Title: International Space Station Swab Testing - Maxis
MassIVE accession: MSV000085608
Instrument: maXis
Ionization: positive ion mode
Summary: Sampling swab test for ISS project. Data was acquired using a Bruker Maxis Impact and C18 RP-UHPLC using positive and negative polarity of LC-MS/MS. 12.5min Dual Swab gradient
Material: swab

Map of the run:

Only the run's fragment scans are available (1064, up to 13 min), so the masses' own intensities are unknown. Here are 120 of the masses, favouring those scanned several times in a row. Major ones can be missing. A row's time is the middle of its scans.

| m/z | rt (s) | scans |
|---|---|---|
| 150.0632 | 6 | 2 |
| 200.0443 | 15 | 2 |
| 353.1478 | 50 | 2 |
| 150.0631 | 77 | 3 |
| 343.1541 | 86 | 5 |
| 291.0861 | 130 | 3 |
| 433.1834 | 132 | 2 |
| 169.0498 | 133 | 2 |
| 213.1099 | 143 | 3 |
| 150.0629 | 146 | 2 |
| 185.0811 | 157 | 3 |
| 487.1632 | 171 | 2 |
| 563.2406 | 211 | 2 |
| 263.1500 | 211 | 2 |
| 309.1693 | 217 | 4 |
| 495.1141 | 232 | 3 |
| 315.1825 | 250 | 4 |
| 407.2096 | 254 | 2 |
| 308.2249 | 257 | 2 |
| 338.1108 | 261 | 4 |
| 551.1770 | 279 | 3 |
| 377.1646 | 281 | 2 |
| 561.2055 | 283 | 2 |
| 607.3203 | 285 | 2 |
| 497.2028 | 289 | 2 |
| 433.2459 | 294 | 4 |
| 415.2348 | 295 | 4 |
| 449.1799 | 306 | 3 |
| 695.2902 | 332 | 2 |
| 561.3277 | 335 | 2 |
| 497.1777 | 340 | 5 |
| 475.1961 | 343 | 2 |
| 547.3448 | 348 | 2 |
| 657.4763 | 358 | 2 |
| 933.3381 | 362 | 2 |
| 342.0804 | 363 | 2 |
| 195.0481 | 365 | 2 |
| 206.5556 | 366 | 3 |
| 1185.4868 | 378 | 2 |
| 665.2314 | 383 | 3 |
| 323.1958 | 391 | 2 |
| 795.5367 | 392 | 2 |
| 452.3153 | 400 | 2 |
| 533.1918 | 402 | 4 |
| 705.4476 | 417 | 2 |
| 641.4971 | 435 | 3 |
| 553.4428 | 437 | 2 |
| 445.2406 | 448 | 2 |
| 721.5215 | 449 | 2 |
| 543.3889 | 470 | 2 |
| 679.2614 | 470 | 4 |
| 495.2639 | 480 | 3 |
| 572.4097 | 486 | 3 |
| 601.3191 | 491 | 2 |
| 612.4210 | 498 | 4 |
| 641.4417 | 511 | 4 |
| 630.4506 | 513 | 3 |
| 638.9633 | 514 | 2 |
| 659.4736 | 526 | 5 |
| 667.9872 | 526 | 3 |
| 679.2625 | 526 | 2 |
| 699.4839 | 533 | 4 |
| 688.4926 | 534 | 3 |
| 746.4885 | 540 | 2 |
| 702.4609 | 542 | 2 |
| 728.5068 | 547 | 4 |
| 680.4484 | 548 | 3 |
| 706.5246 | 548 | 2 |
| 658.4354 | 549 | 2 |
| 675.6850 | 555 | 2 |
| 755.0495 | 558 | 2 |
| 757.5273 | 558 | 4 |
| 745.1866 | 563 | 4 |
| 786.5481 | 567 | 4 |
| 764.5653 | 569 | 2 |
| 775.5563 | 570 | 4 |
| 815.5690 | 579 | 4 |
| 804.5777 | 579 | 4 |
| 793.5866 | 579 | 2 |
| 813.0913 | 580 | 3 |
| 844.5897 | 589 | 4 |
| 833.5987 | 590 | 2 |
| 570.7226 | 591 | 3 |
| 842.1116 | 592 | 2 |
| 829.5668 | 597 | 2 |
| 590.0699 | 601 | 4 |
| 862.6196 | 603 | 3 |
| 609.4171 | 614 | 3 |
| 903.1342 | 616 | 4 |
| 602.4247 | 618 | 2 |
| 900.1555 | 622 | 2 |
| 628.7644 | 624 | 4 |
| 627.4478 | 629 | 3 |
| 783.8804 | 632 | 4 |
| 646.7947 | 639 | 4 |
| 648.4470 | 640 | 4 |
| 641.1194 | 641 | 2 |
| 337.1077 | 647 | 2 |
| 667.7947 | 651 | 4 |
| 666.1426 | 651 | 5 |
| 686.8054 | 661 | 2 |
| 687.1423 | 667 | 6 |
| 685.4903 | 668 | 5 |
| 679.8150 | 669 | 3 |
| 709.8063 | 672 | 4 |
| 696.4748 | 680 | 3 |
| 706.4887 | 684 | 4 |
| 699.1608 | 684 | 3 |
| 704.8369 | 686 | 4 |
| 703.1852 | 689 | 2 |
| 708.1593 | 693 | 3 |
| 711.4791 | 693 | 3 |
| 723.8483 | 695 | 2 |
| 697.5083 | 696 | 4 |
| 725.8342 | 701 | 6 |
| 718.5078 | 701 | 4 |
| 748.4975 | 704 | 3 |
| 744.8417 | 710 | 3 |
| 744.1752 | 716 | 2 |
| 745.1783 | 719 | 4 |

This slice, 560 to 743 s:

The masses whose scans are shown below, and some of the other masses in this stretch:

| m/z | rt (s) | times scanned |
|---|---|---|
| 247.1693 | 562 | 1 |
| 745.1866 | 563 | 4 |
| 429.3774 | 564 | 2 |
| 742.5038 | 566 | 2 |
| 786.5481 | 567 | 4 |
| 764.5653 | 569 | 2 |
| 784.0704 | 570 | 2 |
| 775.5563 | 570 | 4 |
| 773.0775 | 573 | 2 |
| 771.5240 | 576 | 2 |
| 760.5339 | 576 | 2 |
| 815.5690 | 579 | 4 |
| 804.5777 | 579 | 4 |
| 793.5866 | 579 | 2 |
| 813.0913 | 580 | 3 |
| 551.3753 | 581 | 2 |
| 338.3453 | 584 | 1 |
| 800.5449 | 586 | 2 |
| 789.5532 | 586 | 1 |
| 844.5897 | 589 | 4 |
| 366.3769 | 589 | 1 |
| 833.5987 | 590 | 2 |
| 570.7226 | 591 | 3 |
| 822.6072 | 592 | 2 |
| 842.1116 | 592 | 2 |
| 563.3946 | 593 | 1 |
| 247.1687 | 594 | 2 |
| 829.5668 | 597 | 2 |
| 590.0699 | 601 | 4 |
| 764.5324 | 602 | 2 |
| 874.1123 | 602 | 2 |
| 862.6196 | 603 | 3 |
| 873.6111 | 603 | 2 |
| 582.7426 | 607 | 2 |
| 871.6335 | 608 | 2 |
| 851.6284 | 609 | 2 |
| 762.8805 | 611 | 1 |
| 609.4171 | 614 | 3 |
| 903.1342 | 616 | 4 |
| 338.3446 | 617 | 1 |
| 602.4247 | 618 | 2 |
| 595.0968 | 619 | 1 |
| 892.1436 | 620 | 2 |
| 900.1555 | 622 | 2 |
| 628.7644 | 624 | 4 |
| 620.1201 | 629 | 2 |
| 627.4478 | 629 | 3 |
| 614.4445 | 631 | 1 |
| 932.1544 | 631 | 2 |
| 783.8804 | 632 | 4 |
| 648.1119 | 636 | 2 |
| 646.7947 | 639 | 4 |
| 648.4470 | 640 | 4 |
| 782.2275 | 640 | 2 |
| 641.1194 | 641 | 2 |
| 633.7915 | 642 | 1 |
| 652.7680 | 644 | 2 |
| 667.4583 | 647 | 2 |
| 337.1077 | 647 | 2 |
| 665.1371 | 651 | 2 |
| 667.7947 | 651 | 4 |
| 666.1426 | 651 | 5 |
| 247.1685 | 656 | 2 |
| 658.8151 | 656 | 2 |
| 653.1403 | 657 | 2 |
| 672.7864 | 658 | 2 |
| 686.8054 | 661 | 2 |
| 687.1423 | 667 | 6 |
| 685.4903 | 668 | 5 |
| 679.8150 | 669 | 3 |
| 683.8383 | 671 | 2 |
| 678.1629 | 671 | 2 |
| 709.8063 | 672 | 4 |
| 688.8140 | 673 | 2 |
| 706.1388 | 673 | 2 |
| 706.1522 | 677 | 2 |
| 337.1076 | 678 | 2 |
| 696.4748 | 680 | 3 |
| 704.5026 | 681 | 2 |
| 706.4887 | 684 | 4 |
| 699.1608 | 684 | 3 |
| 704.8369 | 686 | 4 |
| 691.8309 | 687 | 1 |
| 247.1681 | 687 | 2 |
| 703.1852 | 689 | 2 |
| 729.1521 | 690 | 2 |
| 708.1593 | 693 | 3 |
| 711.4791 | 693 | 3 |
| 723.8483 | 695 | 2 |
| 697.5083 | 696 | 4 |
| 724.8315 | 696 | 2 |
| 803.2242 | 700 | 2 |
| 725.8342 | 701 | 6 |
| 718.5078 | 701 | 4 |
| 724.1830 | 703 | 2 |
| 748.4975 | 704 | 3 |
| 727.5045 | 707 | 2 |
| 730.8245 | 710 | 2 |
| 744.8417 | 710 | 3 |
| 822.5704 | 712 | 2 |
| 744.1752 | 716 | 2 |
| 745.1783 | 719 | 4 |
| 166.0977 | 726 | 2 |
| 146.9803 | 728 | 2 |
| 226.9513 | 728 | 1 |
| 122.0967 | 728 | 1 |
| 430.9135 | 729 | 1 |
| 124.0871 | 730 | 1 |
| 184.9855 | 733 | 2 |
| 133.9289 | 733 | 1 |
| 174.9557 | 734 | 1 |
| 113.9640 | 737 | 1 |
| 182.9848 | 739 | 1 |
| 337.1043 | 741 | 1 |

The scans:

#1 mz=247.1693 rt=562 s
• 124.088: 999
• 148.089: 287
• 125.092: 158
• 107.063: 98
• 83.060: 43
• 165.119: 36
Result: Ion formula probably C12H19N6+.
Peak assignments:
  83.060 C4H7N2+
  124.088 C6H10N3+
  148.089 C8H10N3+ (loss of C4H9N3)

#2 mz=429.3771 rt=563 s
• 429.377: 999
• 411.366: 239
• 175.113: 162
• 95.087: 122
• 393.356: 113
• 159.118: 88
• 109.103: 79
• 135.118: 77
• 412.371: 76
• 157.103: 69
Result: [M+H]+ of C29H48O2; a weak lead is CCC(CCC(C)C1CCC2C3C(=O)C=C4CC(O)CCC4(C)C3CCC12C)C(C)C or something close to it.
Structure candidates for C29H48O2 [M+H]+, most likely first:
  20% CCC(CCC(C)C1CCC2C3C(=O)C=C4CC(O)CCC4(C)C3CCC12C)C(C)C
  10% 6alpha-hydroxystigmast-4-en-3-one, CCC(CCC(C)C1CCC2C3CC(O)C4=CC(=O)CCC4(C)C3CCC12C)C(C)C
  5% CCC(CCC(C)C1CCC2C3C(C=O)=C4CC(O)CCC4(C)C3CCC12C)C(C)C
  65% other
Peak assignments:
  95.087 C7H11+
  109.103 C8H13+
  135.118 C10H15+
  157.103 C12H13+
  159.118 C12H15+
  175.113 C12H15O+
  393.356 C29H45+ (loss of 2 H2O)
  411.366 C29H47O+ (loss of H2O)
  429.377 precursor

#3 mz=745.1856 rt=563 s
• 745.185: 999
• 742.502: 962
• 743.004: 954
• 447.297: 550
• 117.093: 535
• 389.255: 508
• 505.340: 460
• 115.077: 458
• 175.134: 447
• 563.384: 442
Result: By mass alone: 115.077 C6H11O2+.

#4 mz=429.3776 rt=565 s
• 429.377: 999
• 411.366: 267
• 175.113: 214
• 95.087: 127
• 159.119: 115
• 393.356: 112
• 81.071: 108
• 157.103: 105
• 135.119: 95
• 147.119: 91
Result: [M+H]+ of C29H48O2; a weak lead is CCC(CCC(C)C1CCC2C3C(=O)C=C4CC(O)CCC4(C)C3CCC12C)C(C)C or something close to it.
Structure candidates for C29H48O2 [M+H]+, most likely first:
  35% CCC(CCC(C)C1CCC2C3C(=O)C=C4CC(O)CCC4(C)C3CCC12C)C(C)C
  7% CCC(CCC(C)C1CCC2C3C(C=O)=C4CC(O)CCC4(C)C3CCC12C)C(C)C
  5% Stigmastane-3,6-dione, CCC(CCC(C)C1CCC2C3CC(=O)C4CC(=O)CCC4(C)C3CCC12C)C(C)C
  53% other
Peak assignments:
  81.071 C6H9+
  95.087 C7H11+
  135.119 C10H15+
  147.119 C11H15+
  157.103 C12H13+
  159.119 C12H15+
  175.113 C12H15O+
  393.356 C29H45+ (loss of 2 H2O)
  411.366 C29H47O+ (loss of H2O)
  429.377 precursor

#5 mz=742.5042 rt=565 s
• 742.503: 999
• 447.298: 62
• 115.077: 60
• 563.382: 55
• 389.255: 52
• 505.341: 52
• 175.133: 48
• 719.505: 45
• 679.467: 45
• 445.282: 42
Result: Formula candidates: C40H73NO9P+, score 0.25.

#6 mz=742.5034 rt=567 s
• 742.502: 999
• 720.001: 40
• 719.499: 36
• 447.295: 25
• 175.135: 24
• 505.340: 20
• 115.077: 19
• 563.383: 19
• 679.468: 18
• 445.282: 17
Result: By mass alone: 115.077 C6H11O2+.

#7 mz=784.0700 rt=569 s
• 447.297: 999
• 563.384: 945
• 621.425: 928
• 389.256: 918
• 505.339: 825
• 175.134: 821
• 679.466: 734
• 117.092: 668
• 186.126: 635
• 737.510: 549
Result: Unassigned.

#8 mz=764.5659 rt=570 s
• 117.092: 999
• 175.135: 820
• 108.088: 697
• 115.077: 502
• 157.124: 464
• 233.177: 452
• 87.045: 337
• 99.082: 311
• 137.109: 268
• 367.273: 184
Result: By mass alone: 137.109 C8H13N2+, 87.045 C4H7O2+.

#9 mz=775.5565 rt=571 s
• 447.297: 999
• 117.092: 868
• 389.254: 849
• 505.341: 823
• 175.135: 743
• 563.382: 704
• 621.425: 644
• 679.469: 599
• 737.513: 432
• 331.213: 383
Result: No confident match or formula.

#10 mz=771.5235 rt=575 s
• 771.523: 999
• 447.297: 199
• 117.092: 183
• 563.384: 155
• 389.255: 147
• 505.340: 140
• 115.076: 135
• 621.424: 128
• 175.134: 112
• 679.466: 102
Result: Unassigned.

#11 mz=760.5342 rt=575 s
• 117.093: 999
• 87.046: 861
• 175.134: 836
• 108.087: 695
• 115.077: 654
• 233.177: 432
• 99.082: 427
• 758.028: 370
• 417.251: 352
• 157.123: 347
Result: By mass alone: 87.046 C4H7O2+.

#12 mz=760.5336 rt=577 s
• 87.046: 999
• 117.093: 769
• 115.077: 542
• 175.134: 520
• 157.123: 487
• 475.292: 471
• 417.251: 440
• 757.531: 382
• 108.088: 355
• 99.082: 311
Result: By mass alone: 117.093 C6H13O2+, 115.077 C6H11O2+, 87.046 C4H7O2+.

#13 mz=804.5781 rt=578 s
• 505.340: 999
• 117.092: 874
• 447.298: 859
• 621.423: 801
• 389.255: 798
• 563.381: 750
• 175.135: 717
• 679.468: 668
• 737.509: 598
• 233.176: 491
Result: Not annotated.

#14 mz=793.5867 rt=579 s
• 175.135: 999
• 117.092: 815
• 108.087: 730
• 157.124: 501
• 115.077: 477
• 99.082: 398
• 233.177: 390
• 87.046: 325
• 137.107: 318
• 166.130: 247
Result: By mass alone: 115.077 C6H11O2+, 87.046 C4H7O2+.

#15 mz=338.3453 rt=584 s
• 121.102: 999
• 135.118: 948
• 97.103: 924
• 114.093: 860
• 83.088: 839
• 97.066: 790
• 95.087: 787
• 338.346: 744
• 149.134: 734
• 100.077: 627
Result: A weak lead: FA 22:1 amide, C22H43NO, [M+H]+.
Peak assignments:
  83.088 C6H11+
  95.087 C7H11+
  97.066 C6H9O+
  97.103 C7H13+
  100.077 C5H10NO+
  114.093 C6H12NO+
  121.102 C9H13+
  135.118 C10H15+
  149.134 C11H17+
  338.346 precursor

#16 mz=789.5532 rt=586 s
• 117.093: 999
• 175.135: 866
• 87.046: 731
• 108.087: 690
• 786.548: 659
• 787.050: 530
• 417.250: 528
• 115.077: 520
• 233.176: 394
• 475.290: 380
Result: By mass alone: 117.093 C6H13O2+, 87.046 C4H7O2+.

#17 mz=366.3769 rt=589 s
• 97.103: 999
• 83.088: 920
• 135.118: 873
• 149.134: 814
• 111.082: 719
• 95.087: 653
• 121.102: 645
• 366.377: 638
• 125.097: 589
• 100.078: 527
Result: A weak lead: FA 24:1 amide, C24H47NO, [M+H]+.
Peak assignments:
  83.088 C6H11+
  95.087 C7H11+
  97.103 C7H13+
  100.078 C5H10NO+
  111.082 C7H11O+
  121.102 C9H13+
  125.097 C8H13O+
  135.118 C10H15+
  149.134 C11H17+
  366.377 precursor

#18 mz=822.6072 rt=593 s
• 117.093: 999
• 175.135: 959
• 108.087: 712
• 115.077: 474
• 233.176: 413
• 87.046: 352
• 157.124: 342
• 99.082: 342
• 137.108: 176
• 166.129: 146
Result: By mass alone: 99.082 C6H11O+, 87.046 C4H7O2+.

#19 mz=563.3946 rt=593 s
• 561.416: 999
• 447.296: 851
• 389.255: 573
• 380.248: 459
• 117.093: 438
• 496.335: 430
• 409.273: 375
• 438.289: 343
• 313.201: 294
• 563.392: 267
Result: By mass alone: 117.093 C6H13O2+.

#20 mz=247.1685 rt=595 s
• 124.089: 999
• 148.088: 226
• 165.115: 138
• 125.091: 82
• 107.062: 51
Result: Ion formula probably C12H19N6+.
Peak assignments:
  107.062 C6H7N2+
  124.089 C6H10N3+
  148.088 C8H10N3+ (loss of C4H9N3)
  165.115 C8H13N4+ (loss of C4H6N2)

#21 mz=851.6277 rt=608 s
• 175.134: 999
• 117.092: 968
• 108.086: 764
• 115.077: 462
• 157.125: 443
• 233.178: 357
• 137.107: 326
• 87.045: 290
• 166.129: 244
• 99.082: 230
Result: By mass alone: 157.125 C9H17O2+, 87.045 C4H7O2+.

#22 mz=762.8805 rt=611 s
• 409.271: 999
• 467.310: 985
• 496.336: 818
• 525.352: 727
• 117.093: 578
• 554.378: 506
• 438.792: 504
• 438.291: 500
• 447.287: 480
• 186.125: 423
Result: By mass alone: 117.093 C6H13O2+.

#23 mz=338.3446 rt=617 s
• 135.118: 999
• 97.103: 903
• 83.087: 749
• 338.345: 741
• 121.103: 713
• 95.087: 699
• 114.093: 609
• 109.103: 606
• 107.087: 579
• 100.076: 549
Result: C22H44NO+; most likely C22H43NO as [M+H]+. No structure assigned. Likely class: Fatty Acyls.
Peak assignments:
  83.087 C6H11+
  95.087 C7H11+
  97.103 C7H13+
  100.076 C5H10NO+
  107.087 C8H11+
  109.103 C8H13+
  114.093 C6H12NO+
  121.103 C9H13+
  135.118 C10H15+
  338.345 precursor

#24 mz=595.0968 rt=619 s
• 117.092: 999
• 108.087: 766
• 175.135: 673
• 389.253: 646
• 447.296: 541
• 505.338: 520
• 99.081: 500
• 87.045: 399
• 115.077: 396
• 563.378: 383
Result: By mass alone: 87.045 C4H7O2+.

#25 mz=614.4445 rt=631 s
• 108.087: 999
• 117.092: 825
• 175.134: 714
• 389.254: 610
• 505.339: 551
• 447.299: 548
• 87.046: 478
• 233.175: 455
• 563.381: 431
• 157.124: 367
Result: By mass alone: 87.046 C4H7O2+.

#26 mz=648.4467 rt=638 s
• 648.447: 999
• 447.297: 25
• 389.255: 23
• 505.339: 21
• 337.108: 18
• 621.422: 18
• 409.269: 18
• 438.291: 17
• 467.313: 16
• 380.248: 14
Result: Formula candidates: C37H62NO8+, score 0.25.

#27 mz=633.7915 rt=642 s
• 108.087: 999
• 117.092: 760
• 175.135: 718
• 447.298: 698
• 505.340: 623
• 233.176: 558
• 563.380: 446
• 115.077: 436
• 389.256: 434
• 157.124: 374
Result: By mass alone: 115.077 C6H11O2+.

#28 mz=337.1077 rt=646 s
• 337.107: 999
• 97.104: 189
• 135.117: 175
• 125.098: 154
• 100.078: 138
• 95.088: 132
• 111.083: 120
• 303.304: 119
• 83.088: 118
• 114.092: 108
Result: By mass alone: 100.078 C5H10NO+.

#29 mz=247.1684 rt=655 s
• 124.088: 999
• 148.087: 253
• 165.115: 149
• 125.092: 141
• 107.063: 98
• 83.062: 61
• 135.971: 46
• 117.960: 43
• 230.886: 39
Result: Ion formula probably C12H19N6+.
Peak assignments:
  83.062 C4H7N2+
  124.088 C6H10N3+
  148.087 C8H10N3+ (loss of C4H9N3)
  165.115 C8H13N4+ (loss of C4H6N2)

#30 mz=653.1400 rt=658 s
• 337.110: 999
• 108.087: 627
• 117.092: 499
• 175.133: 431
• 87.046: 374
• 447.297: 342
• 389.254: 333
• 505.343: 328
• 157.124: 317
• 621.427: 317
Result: By mass alone: 157.124 C9H17O2+, 87.046 C4H7O2+.

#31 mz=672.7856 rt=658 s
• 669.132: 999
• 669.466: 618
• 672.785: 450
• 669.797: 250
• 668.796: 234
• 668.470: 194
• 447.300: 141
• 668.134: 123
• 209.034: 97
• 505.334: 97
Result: No annotation.

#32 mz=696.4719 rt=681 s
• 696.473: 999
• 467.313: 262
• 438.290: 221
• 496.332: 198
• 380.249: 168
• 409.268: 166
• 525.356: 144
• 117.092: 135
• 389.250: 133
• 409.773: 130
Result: Formula candidates: C38H66NO10+, score 0.10.

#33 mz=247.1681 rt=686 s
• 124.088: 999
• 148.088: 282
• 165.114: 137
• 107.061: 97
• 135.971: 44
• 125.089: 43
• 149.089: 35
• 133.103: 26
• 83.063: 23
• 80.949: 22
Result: Ion formula probably C12H19N6+.
Peak assignments:
  107.061 C6H7N2+
  124.088 C6H10N3+
  148.088 C8H10N3+ (loss of C4H9N3)
  165.114 C8H13N4+ (loss of C4H6N2)

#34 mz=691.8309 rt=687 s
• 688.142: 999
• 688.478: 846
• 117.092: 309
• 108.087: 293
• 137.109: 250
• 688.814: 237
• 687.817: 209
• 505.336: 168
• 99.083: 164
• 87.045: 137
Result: By mass alone: 137.109 C8H13N2+, 87.045 C4H7O2+.

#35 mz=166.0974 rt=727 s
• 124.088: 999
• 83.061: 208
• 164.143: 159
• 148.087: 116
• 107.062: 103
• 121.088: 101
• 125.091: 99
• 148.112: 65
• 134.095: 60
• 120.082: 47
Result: C8H12N3O+; most likely C8H11N3O as [M+H]+. No structure assigned.
Peak assignments:
  83.061 C4H7N2+ (loss of C4H5NO)
  107.062 C6H7N2+ (loss of C2H5NO)
  124.088 C6H10N3+ (loss of C2H2O)
  148.087 C8H10N3+ (loss of H2O)

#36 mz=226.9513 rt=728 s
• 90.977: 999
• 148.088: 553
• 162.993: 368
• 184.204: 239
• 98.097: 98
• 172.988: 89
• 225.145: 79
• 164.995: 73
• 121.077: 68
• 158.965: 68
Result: Reads as salt cluster ion.

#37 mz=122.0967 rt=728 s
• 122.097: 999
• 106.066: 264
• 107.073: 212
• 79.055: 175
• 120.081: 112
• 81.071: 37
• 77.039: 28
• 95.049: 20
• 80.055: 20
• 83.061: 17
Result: C8H12N+; most likely C8H11N as [M+H]+. No structure assigned.
Structure candidates for C8H11N [M+H]+, most likely first:
  21% 2,4,6-Trimethylpyridine, Cc1cc(C)nc(C)c1
  4% 3,5-Xylidine, Cc1cc(C)cc(N)c1
  3% 2,3-Xylidine, Cc1cccc(N)c1C
  3% 2,4-Dimethylaniline, Cc1ccc(N)c(C)c1
  69% other
Peak assignments:
  77.039 C6H5+ (loss of C2H7N)
  79.055 C6H7+ (loss of C2H5N)
  81.071 C6H9+ (loss of C2H3N)
  106.066 C7H8N+ (loss of CH4)
  122.097 precursor

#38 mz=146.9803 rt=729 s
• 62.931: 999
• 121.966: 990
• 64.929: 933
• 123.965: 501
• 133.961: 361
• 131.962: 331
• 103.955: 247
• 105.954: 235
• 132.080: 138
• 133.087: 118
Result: Reads as inorganic or metal-containing ion.

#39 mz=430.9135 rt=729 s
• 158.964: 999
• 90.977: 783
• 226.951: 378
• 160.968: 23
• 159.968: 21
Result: Reads as salt cluster ion.

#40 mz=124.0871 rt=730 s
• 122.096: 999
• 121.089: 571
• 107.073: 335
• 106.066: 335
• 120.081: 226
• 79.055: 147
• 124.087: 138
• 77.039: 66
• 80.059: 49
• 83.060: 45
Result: Ion formula probably C6H10N3+. Possibly formed in the source. Much of the strong signal is not assigned to this ion.

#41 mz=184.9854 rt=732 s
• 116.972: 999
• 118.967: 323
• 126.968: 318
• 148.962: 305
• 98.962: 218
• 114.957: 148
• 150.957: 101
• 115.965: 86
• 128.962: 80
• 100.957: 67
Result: Reads as inorganic or metal-containing ion.

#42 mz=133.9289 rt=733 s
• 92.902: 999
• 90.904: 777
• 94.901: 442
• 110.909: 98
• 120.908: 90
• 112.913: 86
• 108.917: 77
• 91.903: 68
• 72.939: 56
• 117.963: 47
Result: Reads as inorganic or metal-containing ion.

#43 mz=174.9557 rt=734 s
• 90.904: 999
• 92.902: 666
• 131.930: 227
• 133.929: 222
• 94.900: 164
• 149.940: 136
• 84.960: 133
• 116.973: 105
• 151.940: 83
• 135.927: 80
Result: Reads as inorganic or metal-containing ion.

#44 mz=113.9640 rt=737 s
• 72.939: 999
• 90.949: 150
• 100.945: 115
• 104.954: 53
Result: Reads as inorganic or metal-containing ion.

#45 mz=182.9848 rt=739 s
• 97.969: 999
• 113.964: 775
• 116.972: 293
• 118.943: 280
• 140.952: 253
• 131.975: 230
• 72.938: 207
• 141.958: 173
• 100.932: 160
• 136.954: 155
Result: Reads as inorganic or metal-containing ion.

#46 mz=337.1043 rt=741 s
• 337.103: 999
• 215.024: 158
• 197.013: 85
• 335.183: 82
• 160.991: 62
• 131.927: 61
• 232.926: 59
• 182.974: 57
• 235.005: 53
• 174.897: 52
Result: Ion formula probably C18H18NaO5+. This ion alone may not settle the call.

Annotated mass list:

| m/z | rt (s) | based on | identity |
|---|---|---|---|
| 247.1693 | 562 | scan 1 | tentatively C12H19N6+ |
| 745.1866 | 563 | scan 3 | unknown |
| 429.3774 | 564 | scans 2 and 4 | tentatively CCC(CCC(C)C1CCC2C3C(=O)C=C4CC(O)CCC4(C)C3CCC12C)C(C)C or an isomer, C29H48O2 [M+H]+ |
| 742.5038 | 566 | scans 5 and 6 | unknown |
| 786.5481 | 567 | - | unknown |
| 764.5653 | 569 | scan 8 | unknown |
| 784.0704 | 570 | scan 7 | unknown |
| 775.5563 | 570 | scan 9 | unknown |
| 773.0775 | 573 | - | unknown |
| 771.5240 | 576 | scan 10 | unknown |
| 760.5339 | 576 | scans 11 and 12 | unknown |
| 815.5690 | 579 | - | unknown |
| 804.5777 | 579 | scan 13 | unknown |
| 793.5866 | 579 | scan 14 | unknown |
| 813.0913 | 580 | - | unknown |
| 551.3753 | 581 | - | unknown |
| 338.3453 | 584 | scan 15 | tentatively FA 22:1 amide, C22H43NO [M+H]+, usually a lab contaminant |
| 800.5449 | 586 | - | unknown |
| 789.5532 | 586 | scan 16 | unknown |
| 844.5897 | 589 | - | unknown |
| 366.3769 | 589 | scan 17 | tentatively FA 24:1 amide, C24H47NO [M+H]+, usually a lab contaminant |
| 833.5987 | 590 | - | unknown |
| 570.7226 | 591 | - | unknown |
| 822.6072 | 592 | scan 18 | unknown |
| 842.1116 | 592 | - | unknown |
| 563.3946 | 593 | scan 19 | unknown |
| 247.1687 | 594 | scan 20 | tentatively C12H19N6+ |
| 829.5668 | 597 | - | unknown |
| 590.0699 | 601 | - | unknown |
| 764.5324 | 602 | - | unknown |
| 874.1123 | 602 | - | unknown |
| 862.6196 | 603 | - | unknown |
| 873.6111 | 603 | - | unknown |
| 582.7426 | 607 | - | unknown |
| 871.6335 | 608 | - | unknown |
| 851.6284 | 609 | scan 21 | unknown |
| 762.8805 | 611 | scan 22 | unknown |
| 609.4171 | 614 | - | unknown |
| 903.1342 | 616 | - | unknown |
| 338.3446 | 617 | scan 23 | probably C22H43NO [M+H]+ |
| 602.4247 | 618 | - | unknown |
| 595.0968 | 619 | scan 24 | unknown |
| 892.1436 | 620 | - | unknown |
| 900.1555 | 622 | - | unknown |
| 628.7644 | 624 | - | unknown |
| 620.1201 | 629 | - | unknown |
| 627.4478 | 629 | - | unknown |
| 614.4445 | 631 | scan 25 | unknown |
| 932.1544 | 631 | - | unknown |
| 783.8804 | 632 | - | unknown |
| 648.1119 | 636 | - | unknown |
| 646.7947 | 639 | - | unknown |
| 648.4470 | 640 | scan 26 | unknown |
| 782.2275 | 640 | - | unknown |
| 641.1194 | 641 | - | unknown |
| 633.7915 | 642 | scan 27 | unknown |
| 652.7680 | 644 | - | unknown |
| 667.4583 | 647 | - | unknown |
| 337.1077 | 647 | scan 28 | unknown |
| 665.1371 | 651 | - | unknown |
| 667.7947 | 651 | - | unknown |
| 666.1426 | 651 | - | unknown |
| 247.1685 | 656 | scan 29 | tentatively C12H19N6+ |
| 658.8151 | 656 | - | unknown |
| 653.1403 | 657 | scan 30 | unknown |
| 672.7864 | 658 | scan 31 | unknown |
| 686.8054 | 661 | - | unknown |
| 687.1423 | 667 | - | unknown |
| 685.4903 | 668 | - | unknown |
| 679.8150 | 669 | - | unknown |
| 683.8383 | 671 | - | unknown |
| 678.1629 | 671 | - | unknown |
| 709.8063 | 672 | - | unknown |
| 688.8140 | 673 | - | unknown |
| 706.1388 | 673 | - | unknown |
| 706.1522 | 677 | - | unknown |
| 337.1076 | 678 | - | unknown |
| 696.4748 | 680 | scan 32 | unknown |
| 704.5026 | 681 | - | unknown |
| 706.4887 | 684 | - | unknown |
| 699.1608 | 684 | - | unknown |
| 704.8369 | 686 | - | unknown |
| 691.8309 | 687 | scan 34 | unknown |
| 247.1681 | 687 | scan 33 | tentatively C12H19N6+ |
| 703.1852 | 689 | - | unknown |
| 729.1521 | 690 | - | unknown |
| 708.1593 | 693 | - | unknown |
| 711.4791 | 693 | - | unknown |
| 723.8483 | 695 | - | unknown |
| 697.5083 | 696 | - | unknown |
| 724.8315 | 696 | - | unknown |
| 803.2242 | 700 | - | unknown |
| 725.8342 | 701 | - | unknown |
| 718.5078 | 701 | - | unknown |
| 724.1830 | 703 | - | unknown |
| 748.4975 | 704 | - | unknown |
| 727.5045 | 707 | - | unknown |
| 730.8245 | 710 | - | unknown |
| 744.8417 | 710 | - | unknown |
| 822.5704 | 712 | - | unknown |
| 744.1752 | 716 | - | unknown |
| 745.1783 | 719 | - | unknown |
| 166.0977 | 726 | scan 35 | probably C8H11N3O [M+H]+ |
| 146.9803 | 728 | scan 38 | probably an inorganic or metal-containing ion |
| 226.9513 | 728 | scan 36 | probably a salt cluster ion |
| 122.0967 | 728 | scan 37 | probably C8H11N [M+H]+ |
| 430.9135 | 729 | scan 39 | probably a salt cluster ion |
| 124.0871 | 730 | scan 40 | tentatively C6H10N3+ (the spectrum may be mixed) |
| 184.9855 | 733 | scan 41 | probably an inorganic or metal-containing ion |
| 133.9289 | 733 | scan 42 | probably an inorganic or metal-containing ion |
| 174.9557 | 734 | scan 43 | probably an inorganic or metal-containing ion |
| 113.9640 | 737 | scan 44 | probably an inorganic or metal-containing ion |
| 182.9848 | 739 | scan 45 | probably an inorganic or metal-containing ion |
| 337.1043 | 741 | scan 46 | tentatively C18H18NaO5+ |